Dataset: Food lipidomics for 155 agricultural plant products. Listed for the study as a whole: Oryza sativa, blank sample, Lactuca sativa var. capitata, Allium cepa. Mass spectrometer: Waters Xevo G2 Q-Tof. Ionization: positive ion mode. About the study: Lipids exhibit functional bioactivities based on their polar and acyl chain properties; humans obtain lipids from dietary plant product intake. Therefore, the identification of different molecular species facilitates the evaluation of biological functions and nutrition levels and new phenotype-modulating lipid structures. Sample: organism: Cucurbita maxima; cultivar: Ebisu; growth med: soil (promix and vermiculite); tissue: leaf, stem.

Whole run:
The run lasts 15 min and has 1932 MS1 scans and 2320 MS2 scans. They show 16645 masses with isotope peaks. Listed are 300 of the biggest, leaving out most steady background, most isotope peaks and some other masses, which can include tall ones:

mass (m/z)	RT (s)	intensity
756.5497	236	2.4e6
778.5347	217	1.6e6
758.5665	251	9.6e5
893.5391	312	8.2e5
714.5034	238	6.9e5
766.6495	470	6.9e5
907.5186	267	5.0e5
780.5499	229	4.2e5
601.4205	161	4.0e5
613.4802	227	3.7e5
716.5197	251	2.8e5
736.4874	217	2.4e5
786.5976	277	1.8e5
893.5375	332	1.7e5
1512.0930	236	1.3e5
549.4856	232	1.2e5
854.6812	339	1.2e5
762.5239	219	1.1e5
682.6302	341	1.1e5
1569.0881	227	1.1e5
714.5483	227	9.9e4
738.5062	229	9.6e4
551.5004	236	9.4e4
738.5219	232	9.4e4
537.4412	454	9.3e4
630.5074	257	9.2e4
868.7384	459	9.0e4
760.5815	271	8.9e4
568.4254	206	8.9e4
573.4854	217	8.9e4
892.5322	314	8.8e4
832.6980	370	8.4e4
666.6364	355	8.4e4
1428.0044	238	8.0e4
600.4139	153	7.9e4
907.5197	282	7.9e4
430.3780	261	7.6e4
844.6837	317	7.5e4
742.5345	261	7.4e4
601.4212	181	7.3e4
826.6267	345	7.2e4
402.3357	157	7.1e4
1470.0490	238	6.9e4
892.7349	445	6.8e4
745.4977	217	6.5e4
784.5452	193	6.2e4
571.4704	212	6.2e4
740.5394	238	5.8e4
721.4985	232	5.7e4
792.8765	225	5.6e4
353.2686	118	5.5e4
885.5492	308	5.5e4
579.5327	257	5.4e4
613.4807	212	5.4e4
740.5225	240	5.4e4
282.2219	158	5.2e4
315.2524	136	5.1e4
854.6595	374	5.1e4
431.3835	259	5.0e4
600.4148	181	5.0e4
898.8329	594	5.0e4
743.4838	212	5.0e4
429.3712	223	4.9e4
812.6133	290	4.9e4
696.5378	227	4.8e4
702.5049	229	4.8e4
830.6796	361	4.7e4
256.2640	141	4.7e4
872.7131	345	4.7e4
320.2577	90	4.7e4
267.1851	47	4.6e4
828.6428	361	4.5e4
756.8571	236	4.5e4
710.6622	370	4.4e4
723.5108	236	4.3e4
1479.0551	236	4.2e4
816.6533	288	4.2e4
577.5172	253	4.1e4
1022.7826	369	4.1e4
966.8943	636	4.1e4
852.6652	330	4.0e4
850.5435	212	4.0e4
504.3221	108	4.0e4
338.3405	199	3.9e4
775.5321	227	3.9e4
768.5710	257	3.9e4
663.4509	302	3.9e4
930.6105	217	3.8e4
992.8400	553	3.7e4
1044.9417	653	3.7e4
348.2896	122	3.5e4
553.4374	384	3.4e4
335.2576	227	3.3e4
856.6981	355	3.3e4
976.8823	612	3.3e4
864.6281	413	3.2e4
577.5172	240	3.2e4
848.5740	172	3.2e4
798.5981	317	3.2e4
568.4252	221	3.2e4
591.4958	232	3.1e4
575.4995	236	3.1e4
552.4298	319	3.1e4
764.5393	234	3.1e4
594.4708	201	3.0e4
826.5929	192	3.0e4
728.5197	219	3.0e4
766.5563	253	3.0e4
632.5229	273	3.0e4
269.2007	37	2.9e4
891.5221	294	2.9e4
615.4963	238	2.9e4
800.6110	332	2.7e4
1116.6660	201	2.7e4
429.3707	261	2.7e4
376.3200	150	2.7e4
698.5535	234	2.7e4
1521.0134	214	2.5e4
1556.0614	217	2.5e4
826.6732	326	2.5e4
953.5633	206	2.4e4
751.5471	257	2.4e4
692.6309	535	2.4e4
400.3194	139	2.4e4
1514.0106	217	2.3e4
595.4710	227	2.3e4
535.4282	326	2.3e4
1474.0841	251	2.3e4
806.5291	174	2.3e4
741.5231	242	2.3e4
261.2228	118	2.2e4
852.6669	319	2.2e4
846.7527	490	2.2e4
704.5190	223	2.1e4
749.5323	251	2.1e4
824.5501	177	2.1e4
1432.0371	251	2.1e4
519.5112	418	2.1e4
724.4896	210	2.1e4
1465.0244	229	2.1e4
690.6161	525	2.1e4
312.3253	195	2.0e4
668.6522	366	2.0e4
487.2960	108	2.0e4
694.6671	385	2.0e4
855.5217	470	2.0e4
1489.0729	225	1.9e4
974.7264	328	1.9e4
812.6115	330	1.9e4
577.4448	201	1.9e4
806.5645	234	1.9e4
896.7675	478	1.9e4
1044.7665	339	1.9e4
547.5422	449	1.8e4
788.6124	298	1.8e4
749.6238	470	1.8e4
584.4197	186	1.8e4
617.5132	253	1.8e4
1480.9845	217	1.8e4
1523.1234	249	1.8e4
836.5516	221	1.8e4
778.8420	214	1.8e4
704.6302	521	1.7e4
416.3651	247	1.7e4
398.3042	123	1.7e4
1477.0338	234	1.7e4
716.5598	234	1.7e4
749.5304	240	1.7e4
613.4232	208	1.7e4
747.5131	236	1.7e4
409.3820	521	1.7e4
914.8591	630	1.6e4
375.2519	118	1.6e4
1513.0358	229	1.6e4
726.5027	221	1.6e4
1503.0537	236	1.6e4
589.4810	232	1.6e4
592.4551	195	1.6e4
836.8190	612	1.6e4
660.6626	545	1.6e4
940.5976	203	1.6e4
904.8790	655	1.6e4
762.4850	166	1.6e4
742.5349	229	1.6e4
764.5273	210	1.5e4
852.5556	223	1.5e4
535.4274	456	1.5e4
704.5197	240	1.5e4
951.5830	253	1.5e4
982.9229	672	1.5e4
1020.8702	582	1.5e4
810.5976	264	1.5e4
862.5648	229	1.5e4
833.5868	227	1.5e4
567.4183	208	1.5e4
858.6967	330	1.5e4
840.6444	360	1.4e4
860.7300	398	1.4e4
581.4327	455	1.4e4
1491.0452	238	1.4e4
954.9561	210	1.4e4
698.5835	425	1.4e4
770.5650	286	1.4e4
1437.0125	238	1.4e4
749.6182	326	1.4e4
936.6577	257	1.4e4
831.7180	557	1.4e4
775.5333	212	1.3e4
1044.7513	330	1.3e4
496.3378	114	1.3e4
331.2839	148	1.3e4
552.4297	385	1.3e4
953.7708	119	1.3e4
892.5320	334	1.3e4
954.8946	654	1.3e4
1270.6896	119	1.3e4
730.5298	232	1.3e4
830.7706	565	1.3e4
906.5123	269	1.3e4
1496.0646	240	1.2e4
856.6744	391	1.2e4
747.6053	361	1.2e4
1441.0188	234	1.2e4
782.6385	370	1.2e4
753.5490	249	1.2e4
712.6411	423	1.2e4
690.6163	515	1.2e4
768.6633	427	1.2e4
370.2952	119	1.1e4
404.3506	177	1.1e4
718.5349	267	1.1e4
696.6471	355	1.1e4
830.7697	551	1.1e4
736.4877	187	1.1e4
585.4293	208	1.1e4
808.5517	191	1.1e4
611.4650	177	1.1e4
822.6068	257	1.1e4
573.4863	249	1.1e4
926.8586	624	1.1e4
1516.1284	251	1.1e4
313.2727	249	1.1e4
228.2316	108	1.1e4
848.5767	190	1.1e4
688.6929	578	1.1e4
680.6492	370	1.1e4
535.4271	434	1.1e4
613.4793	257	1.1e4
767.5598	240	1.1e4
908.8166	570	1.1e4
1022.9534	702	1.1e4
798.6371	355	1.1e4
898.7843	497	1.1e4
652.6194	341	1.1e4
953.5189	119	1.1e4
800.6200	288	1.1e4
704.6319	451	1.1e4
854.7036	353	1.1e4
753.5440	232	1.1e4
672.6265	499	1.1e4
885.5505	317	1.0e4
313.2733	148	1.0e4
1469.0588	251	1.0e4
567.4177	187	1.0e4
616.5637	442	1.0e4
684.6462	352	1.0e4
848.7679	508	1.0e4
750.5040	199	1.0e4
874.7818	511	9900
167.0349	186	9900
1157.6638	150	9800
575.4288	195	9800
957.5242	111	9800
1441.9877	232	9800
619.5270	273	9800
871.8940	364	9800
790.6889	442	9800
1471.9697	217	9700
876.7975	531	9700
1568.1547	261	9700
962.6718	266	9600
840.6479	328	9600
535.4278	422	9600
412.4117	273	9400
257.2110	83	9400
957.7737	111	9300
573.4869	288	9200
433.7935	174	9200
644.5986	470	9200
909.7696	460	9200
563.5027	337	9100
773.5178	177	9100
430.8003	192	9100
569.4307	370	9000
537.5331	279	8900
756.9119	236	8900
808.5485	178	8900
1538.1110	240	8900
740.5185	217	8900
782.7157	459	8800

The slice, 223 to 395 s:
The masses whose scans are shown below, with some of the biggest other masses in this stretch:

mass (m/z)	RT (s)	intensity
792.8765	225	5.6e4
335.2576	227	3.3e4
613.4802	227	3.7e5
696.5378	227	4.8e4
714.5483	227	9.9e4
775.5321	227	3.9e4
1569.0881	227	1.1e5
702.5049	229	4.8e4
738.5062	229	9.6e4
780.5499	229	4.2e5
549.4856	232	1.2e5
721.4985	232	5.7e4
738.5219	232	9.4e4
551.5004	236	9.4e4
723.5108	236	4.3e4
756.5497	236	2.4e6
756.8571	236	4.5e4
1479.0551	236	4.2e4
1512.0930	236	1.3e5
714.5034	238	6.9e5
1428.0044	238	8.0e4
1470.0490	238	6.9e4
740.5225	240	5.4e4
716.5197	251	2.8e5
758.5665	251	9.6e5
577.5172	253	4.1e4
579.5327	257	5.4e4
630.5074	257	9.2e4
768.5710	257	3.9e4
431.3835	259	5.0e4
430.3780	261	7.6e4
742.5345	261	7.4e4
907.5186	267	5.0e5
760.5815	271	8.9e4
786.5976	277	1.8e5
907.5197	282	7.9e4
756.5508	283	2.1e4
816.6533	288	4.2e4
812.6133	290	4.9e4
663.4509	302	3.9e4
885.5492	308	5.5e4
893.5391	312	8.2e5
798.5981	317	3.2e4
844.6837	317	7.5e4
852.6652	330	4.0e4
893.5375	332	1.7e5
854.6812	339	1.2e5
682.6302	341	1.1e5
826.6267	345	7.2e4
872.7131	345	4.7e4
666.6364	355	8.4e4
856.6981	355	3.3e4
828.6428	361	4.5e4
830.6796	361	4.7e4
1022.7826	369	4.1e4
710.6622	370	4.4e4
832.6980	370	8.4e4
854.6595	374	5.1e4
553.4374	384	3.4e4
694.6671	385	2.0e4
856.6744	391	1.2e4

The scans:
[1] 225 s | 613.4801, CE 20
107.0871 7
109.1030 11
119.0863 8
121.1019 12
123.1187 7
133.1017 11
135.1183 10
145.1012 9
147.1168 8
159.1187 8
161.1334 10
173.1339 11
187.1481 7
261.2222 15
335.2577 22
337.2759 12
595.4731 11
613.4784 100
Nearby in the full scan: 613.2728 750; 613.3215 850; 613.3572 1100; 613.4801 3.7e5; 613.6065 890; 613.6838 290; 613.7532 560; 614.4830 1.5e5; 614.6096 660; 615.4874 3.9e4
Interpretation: Ion C39H65O5+, likely [M+H]+ of C39H64O5; structure open.
Assigned peaks: 107.0871 C8H11+; 109.1030 C8H13+; 119.0863 C9H11+; 133.1017 C10H13+; 135.1183 C10H15+; 145.1012 C11H13+; 147.1168 C11H15+; 161.1334 C12H17+; 173.1339 C13H17+; 187.1481 C14H19+; 261.2222 C18H29O+; 335.2577 C21H35O3+; 337.2759 C21H37O3+; 595.4731 C39H63O4+ (H2O lost); 613.4784 C39H65O5+ (precursor)

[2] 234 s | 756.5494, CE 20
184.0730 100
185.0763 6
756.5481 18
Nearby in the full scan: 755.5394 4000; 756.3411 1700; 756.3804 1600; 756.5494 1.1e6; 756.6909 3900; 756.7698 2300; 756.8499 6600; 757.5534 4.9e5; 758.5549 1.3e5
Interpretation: Lipid: PC 34:3 (C42H78NO8P, [M+H]+). Only the total of carbons and double bonds is known.
Assigned peaks: 184.0730 C5H15NO4P+; 756.5481 C42H79NO8P+ (precursor)

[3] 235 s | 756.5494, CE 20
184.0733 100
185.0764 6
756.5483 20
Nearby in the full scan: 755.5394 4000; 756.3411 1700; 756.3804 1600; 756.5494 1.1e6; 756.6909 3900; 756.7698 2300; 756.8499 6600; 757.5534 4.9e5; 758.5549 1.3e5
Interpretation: Lipid: PC 34:3 (C42H78NO8P, [M+H]+). Sum composition; the individual chains are not resolved.
Assigned peaks: 184.0733 C5H15NO4P+; 756.5483 C42H79NO8P+ (precursor)

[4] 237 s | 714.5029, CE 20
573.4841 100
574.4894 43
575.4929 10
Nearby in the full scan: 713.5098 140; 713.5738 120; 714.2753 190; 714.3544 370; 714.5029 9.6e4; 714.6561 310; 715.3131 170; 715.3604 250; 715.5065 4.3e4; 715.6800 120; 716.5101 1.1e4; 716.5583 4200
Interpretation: phosphatidylethanolamine; PE 34:3; C39H72NO8P; [M+H]+.
Assigned peaks: 573.4841 C37H65O4+

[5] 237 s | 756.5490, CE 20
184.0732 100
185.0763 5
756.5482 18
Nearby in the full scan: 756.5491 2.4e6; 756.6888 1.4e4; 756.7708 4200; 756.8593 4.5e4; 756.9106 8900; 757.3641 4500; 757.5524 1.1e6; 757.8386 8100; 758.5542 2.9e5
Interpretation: Lipid: PC 34:3 (C42H78NO8P, [M+H]+).
Assigned peaks: 184.0732 C5H15NO4P+; 756.5482 C42H79NO8P+ (precursor)

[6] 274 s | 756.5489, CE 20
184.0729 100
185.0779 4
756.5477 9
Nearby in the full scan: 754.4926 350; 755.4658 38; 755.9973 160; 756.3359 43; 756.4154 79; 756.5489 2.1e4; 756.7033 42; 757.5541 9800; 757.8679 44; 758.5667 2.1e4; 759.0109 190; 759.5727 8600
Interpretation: Level 3: PC 34:3 | C42H78NO8P | [M+H]+.
Assigned peaks: 184.0729 C5H15NO4P+; 756.5477 C42H79NO8P+ (precursor)

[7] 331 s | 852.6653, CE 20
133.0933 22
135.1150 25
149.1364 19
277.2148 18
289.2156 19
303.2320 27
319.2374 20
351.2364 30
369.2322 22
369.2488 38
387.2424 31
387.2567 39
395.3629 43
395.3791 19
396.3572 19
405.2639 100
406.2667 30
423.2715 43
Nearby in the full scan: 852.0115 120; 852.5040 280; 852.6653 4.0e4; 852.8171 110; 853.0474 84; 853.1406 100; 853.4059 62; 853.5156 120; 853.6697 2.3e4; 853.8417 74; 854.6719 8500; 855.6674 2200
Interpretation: Composition C53H90NO7+; not identified further. A better scan would help confirm this.
Assigned peaks: 277.2148 C18H29O2+; 289.2156 C19H29O2+; 303.2320 C20H31O2+; 351.2364 C17H35O7+; 395.3629 C29H47+; 405.2639 C24H37O5+

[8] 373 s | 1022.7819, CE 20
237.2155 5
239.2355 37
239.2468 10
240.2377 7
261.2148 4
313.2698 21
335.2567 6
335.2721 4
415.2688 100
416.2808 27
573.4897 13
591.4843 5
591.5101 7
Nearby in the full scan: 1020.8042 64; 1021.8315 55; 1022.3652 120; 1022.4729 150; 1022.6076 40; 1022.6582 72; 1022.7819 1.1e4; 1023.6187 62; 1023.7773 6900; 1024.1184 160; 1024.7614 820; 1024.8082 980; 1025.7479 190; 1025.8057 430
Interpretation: Composition C59H108NO12+; not identified further.
Assigned peaks: 239.2355 C16H31O+; 335.2567 C21H35O3+; 335.2721 C25H35+; 415.2688 C22H39O7+; 416.2808 C25H38NO4+; 573.4897 C37H65O4+; 591.4843 C33H67O8+

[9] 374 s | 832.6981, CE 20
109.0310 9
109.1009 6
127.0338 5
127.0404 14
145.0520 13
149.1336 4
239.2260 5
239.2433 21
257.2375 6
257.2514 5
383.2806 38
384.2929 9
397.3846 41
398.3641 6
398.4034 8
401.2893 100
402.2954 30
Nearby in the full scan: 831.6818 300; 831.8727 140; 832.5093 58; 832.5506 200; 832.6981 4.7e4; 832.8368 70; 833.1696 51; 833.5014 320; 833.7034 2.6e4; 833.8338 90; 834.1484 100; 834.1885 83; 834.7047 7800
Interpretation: Ion C51H94NO7+, likely [M+NH4]+ of C51H90O7; structure open. Class: Steroids and steroid derivatives.
Assigned peaks: 109.1009 C8H13+; 127.0404 C6H7O3+; 149.1336 C11H17+; 383.2806 C22H39O5+; 384.2929 C25H38NO2+; 397.3846 C29H49+; 398.3641 C24H48NO3+; 398.4034 C25H52NO2+; 401.2893 C22H41O6+
Possible structures for C51H90O7 [M+NH4]+ (probability): CCC(CCC(C)C1CCC2C3CC=C4CC(OC5OC(COC(=O)CCCCCCCCCCCCC(C)C)C(O)C(O)C5O)CCC4(C)C3CCC12C)C(C)C (6%); CCCCCCCCCCCCCCCC(=O)OC1C(OC2CCC3(C)C(=CCC4C3CCC3(C)C(C(C)CCC(CC)C(C)C)CCC43)C2)OC(CO)C(O)C1O (5%); CCCCCCCCCCCCCCCC(=O)OC1C(CO)OC(OC2CCC3(C)C(=CCC4C3CCC3(C)C(C(C)CCC(CC)C(C)C)CCC43)C2)C(O)C1O (4%); CCCCCCCCCCCCCCCC(=O)OCC1OC(OC2C=C3CCC4C(CCC5(C)C(C(C)CCC(CC)C(C)C)CCC45)C3(C)CC2)C(O)C(O)C1O (in silico) (3%); none of these (82%)

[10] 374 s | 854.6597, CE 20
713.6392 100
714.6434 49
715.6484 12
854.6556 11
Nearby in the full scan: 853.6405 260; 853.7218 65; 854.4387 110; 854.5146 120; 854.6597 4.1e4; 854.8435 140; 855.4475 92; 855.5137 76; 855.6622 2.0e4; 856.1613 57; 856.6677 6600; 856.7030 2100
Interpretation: Fragments are those of a phosphatidylethanolamine. Mass fits PE 44:3, C49H92NO8P, as [M+H]+. Only the total of carbons and double bonds is known.

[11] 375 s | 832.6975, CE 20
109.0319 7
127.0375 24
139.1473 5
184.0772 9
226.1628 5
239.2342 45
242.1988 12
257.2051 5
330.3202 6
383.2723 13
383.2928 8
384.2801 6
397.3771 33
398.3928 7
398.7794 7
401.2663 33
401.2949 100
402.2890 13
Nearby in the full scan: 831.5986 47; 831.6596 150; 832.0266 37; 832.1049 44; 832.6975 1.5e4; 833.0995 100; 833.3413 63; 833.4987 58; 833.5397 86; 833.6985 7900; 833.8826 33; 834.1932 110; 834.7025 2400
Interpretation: Composition C51H94NO7+; not identified further. Class: Steroids and steroid derivatives.
Assigned peaks: 127.0375 C6H7O3+; 139.1473 C10H19+; 184.0772 C12H10NO+; 383.2723 C29H35+; 383.2928 C26H39O2+; 401.2663 C25H37O4+; 402.2890 C21H40NO6+

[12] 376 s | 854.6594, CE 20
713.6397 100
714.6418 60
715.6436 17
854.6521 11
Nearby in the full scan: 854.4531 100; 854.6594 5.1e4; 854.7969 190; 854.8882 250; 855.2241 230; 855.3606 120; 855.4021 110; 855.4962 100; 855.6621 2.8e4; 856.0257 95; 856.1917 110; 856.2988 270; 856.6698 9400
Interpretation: phosphatidylethanolamine; PE 44:3; C49H92NO8P; [M+H]+.
Assigned peaks: 714.6418 C46H84NO4+

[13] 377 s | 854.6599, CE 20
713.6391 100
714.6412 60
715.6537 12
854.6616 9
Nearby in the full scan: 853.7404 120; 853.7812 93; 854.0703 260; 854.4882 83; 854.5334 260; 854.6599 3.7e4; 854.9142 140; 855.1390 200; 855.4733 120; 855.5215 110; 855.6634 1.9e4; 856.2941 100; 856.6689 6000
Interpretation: Level 3: PE 44:3 | C49H92NO8P | [M+H]+.
Assigned peaks: 714.6412 C46H84NO4+; 854.6616 C49H93NO8P+ (precursor)

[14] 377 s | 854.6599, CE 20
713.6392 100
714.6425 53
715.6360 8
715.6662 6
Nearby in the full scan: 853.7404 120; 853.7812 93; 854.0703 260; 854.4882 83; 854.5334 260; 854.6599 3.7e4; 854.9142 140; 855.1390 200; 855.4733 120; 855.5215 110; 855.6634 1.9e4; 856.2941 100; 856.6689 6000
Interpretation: [M+H]+ of PE 44:3, C49H92NO8P (rule-based lipid annotation). Only the total of carbons and double bonds is known.
Assigned peaks: 714.6425 C46H84NO4+; 715.6360 C43H88O5P+

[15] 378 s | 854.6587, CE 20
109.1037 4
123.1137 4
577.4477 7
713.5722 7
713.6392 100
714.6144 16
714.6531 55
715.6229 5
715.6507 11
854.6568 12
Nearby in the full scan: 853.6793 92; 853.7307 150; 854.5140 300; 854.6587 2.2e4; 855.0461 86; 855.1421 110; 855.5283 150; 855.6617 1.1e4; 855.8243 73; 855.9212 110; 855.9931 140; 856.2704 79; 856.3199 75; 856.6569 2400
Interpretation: PE 44:3, C49H92NO8P, [M+H]+; phosphatidylethanolamine by its class-specific fragments.
Assigned peaks: 714.6144 C42H85NO5P+; 854.6568 C49H93NO8P+ (precursor)

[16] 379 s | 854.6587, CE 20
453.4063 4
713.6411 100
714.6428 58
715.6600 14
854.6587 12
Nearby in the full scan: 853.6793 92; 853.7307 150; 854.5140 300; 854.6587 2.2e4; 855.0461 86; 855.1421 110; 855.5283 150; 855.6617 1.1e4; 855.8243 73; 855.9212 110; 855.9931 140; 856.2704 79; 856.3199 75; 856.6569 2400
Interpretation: [M+H]+ of PE 44:3, C49H92NO8P (rule-based lipid annotation).
Assigned peaks: 453.4063 C32H53O+; 713.6411 C47H85O4+; 714.6428 C46H84NO4+; 715.6600 C47H87O4+; 854.6587 C49H93NO8P+ (precursor)

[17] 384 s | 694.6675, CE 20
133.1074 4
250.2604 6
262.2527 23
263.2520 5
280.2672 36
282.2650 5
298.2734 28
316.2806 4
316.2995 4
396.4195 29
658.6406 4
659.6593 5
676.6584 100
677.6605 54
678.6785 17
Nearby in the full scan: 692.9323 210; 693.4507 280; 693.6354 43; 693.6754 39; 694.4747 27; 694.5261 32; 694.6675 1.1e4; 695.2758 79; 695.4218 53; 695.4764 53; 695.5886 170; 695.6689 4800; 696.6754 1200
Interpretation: Ion C44H88NO4+, likely [M+H]+ of C44H87NO4; structure open.
Assigned peaks: 262.2527 C18H32N+; 298.2734 C18H36NO2+; 316.2995 C22H38N+; 396.4195 C26H54NO+; 676.6584 C44H86NO3+ (H2O lost)

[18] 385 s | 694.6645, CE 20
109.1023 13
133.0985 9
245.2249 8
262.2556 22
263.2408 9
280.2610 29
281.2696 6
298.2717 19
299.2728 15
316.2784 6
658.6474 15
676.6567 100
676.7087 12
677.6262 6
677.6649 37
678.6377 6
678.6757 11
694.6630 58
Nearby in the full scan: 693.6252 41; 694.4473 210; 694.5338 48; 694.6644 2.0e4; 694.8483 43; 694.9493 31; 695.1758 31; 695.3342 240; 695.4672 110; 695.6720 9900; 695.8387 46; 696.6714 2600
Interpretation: Ion C44H88NO4+, likely [M+H]+ of C44H87NO4; structure open. Class: Sphingolipids.
Assigned peaks: 109.1023 C8H13+; 245.2249 C18H29+; 262.2556 C18H32N+; 280.2610 C18H34NO+; 298.2717 C18H36NO2+; 299.2728 C22H35+; 658.6474 C44H84NO2+ (2 H2O lost); 676.6567 C44H86NO3+ (H2O lost); 678.6377 C43H84NO4+ (CH4 lost); 694.6630 C44H88NO4+ (precursor)

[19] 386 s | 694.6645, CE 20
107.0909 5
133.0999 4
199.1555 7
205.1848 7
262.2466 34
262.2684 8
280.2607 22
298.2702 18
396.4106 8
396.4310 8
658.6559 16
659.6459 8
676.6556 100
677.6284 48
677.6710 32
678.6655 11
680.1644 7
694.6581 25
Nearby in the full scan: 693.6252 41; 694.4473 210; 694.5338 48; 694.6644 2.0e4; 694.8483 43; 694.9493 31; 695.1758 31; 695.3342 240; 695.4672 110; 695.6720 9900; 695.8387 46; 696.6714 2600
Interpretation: Ion C44H88NO4+, likely [M+H]+ of C44H87NO4; structure open.
Assigned peaks: 133.0999 C10H13+; 280.2607 C18H34NO+; 658.6559 C44H84NO2+ (2 H2O lost); 676.6556 C44H86NO3+ (H2O lost)

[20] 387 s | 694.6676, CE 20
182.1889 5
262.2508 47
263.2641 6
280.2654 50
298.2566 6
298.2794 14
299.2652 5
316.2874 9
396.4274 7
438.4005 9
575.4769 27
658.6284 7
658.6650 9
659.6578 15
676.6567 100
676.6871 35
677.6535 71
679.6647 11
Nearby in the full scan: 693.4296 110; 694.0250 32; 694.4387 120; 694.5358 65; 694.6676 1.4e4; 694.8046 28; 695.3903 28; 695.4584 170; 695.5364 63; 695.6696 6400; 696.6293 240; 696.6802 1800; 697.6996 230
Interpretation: Ion C44H88NO4+, likely [M+H]+ of C44H87NO4; structure open.
Assigned peaks: 182.1889 C12H24N+; 262.2508 C18H32N+; 280.2654 C18H34NO+; 316.2874 C18H38NO3+; 676.6567 C44H86NO3+ (H2O lost)

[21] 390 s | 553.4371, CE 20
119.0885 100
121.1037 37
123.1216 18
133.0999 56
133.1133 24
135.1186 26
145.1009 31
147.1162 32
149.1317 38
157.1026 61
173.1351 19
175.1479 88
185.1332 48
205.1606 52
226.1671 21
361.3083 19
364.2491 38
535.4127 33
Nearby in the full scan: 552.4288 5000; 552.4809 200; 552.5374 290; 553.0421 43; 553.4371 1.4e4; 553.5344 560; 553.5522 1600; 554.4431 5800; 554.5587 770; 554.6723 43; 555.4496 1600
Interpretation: Best ion formula, uncertain: C40H57O+. A better scan would help confirm this. Some main peaks are unassigned, so the spectrum may be mixed.

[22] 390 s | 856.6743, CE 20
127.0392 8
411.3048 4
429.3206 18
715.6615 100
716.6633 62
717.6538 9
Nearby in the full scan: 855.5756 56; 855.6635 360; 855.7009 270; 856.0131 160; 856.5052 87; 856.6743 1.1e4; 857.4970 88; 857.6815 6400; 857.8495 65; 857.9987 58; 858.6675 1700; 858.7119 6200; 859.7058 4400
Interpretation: Fragments are those of a phosphatidylethanolamine. Mass fits PE 44:2, C49H94NO8P, as [M+H]+. Only the total of carbons and double bonds is known.
Assigned peaks: 127.0392 C6H7O3+; 715.6615 C47H87O4+

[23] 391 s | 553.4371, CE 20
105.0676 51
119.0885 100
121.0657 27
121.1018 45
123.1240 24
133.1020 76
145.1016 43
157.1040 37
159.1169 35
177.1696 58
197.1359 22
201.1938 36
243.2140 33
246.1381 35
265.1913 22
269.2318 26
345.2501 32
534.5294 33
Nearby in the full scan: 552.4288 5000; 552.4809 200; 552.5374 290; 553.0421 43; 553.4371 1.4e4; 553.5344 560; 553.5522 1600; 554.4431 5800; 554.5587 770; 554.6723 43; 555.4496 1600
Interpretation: Best ion formula, uncertain: C40H57O+. A better scan would help confirm this. Some main peaks are unassigned, so the spectrum may be mixed.

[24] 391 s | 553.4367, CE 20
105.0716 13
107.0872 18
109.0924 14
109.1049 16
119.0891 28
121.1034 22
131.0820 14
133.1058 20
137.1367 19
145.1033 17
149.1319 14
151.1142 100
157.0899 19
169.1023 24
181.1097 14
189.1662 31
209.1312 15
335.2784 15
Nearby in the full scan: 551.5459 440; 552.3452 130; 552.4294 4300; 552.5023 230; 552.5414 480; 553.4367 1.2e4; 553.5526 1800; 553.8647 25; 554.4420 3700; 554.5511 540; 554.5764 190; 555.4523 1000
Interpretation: Best ion formula, uncertain: C40H57O+. A better scan would help confirm this. Some main peaks are unassigned, so the spectrum may be mixed.

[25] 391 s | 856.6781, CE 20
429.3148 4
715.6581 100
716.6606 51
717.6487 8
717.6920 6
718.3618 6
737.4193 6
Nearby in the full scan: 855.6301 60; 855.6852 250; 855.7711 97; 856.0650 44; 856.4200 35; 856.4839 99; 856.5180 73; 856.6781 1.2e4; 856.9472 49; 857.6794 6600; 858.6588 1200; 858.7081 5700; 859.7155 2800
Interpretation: Level 3: PE 44:2 | C49H94NO8P | [M+H]+.
Assigned peaks: 715.6581 C47H87O4+; 717.6487 C43H90O5P+

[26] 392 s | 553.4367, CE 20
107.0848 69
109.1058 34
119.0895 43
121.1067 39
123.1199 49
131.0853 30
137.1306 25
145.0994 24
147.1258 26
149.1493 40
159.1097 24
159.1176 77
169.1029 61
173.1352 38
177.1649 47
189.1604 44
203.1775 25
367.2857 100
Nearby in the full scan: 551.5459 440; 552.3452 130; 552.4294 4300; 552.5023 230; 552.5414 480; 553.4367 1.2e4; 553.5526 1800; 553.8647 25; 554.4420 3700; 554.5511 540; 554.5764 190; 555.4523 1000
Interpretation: Best ion formula, uncertain: C40H57O+. A better scan would help confirm this. Some main peaks are unassigned, so the spectrum may be mixed.

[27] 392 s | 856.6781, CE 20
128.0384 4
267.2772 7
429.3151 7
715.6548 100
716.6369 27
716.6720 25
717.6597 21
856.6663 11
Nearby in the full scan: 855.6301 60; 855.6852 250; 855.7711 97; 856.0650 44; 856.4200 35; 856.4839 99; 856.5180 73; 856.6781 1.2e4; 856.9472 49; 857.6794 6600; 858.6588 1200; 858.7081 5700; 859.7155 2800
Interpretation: phosphatidylethanolamine; PE 44:2; C49H94NO8P; [M+H]+.

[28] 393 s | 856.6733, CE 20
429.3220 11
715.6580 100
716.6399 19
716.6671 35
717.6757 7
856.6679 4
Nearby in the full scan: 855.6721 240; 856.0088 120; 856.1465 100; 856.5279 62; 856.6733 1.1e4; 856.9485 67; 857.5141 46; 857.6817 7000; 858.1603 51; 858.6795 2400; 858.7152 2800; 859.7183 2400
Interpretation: Fragments are those of a phosphatidylethanolamine. Mass fits PE 44:2, C49H94NO8P, as [M+H]+. Only the total of carbons and double bonds is known.
Assigned peaks: 715.6580 C47H87O4+; 716.6671 C43H91NO4P+; 717.6757 C47H89O4+

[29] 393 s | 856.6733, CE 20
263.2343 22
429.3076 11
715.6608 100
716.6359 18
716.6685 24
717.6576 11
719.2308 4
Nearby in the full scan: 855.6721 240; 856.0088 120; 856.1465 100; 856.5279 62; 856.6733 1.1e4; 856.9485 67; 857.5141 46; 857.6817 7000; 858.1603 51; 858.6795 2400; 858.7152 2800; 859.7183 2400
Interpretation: PE 44:2, C49H94NO8P, [M+H]+; phosphatidylethanolamine by its class-specific fragments.
Assigned peaks: 263.2343 C18H31O+; 715.6608 C47H87O4+

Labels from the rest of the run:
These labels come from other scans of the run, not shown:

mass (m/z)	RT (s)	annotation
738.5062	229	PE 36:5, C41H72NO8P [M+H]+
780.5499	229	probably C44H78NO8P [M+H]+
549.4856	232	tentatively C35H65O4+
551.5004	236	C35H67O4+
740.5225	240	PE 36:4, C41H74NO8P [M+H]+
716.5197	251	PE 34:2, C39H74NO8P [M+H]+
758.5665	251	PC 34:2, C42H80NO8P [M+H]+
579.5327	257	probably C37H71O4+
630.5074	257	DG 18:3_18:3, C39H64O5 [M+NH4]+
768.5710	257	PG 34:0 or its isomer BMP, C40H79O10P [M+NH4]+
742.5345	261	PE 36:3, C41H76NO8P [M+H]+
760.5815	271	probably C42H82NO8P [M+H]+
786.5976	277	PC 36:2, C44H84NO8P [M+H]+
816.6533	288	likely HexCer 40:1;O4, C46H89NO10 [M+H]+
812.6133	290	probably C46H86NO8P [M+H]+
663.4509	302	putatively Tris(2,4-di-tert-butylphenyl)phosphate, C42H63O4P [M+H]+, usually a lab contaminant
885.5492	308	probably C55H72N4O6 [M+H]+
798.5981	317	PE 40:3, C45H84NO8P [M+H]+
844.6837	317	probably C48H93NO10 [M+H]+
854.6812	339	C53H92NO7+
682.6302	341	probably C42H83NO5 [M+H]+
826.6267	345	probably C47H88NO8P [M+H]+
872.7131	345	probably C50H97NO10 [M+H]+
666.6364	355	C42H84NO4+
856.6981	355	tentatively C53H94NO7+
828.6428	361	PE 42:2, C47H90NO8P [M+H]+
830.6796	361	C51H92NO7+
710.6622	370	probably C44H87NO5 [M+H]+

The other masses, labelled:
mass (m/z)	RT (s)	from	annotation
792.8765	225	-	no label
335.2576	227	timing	probably an in-source fragment of the molecule that gives 613.4802 (C39H64O5)
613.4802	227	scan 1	probably C39H64O5 [M+H]+
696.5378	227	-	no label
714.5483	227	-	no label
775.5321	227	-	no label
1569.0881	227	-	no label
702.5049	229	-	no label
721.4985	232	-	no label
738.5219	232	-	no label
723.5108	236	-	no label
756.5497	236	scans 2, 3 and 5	PC 34:3, C42H78NO8P [M+H]+
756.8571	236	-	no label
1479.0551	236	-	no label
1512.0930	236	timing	probably [2M+H]+ of the molecule that gives 756.5497 (PC 34:3)
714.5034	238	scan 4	PE 34:3, C39H72NO8P [M+H]+
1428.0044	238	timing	probably [2M+H]+ of the molecule that gives 714.5034 (PE 34:3)
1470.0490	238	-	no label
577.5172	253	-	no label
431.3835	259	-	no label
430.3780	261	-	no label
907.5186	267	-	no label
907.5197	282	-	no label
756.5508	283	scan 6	PC 34:3, C42H78NO8P [M+H]+
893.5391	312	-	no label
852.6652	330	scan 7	probably C53H90NO7+
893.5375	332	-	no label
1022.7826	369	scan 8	C59H108NO12+
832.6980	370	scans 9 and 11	probably C51H90O7 [M+NH4]+
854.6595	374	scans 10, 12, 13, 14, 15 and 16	PE 44:3, C49H92NO8P [M+H]+
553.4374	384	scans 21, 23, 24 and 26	tentatively C40H57O+ (the spectrum may be mixed)
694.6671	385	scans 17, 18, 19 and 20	probably C44H87NO4 [M+H]+
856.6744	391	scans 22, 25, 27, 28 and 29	PE 44:2, C49H94NO8P [M+H]+

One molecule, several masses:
- At 227 s, 2 masses probably come from one molecule, C39H64O5: 613.4802 [M+H]+ and 335.2576 fragment.
- At 236 s, 2 masses probably come from one molecule, PC 34:3 (C42H78NO8P): 756.5497 [M+H]+ and 1512.0930 [2M+H]+.
- At 238 s, 2 masses probably come from one molecule, PE 34:3 (C39H72NO8P): 714.5034 [M+H]+ and 1428.0044 [2M+H]+.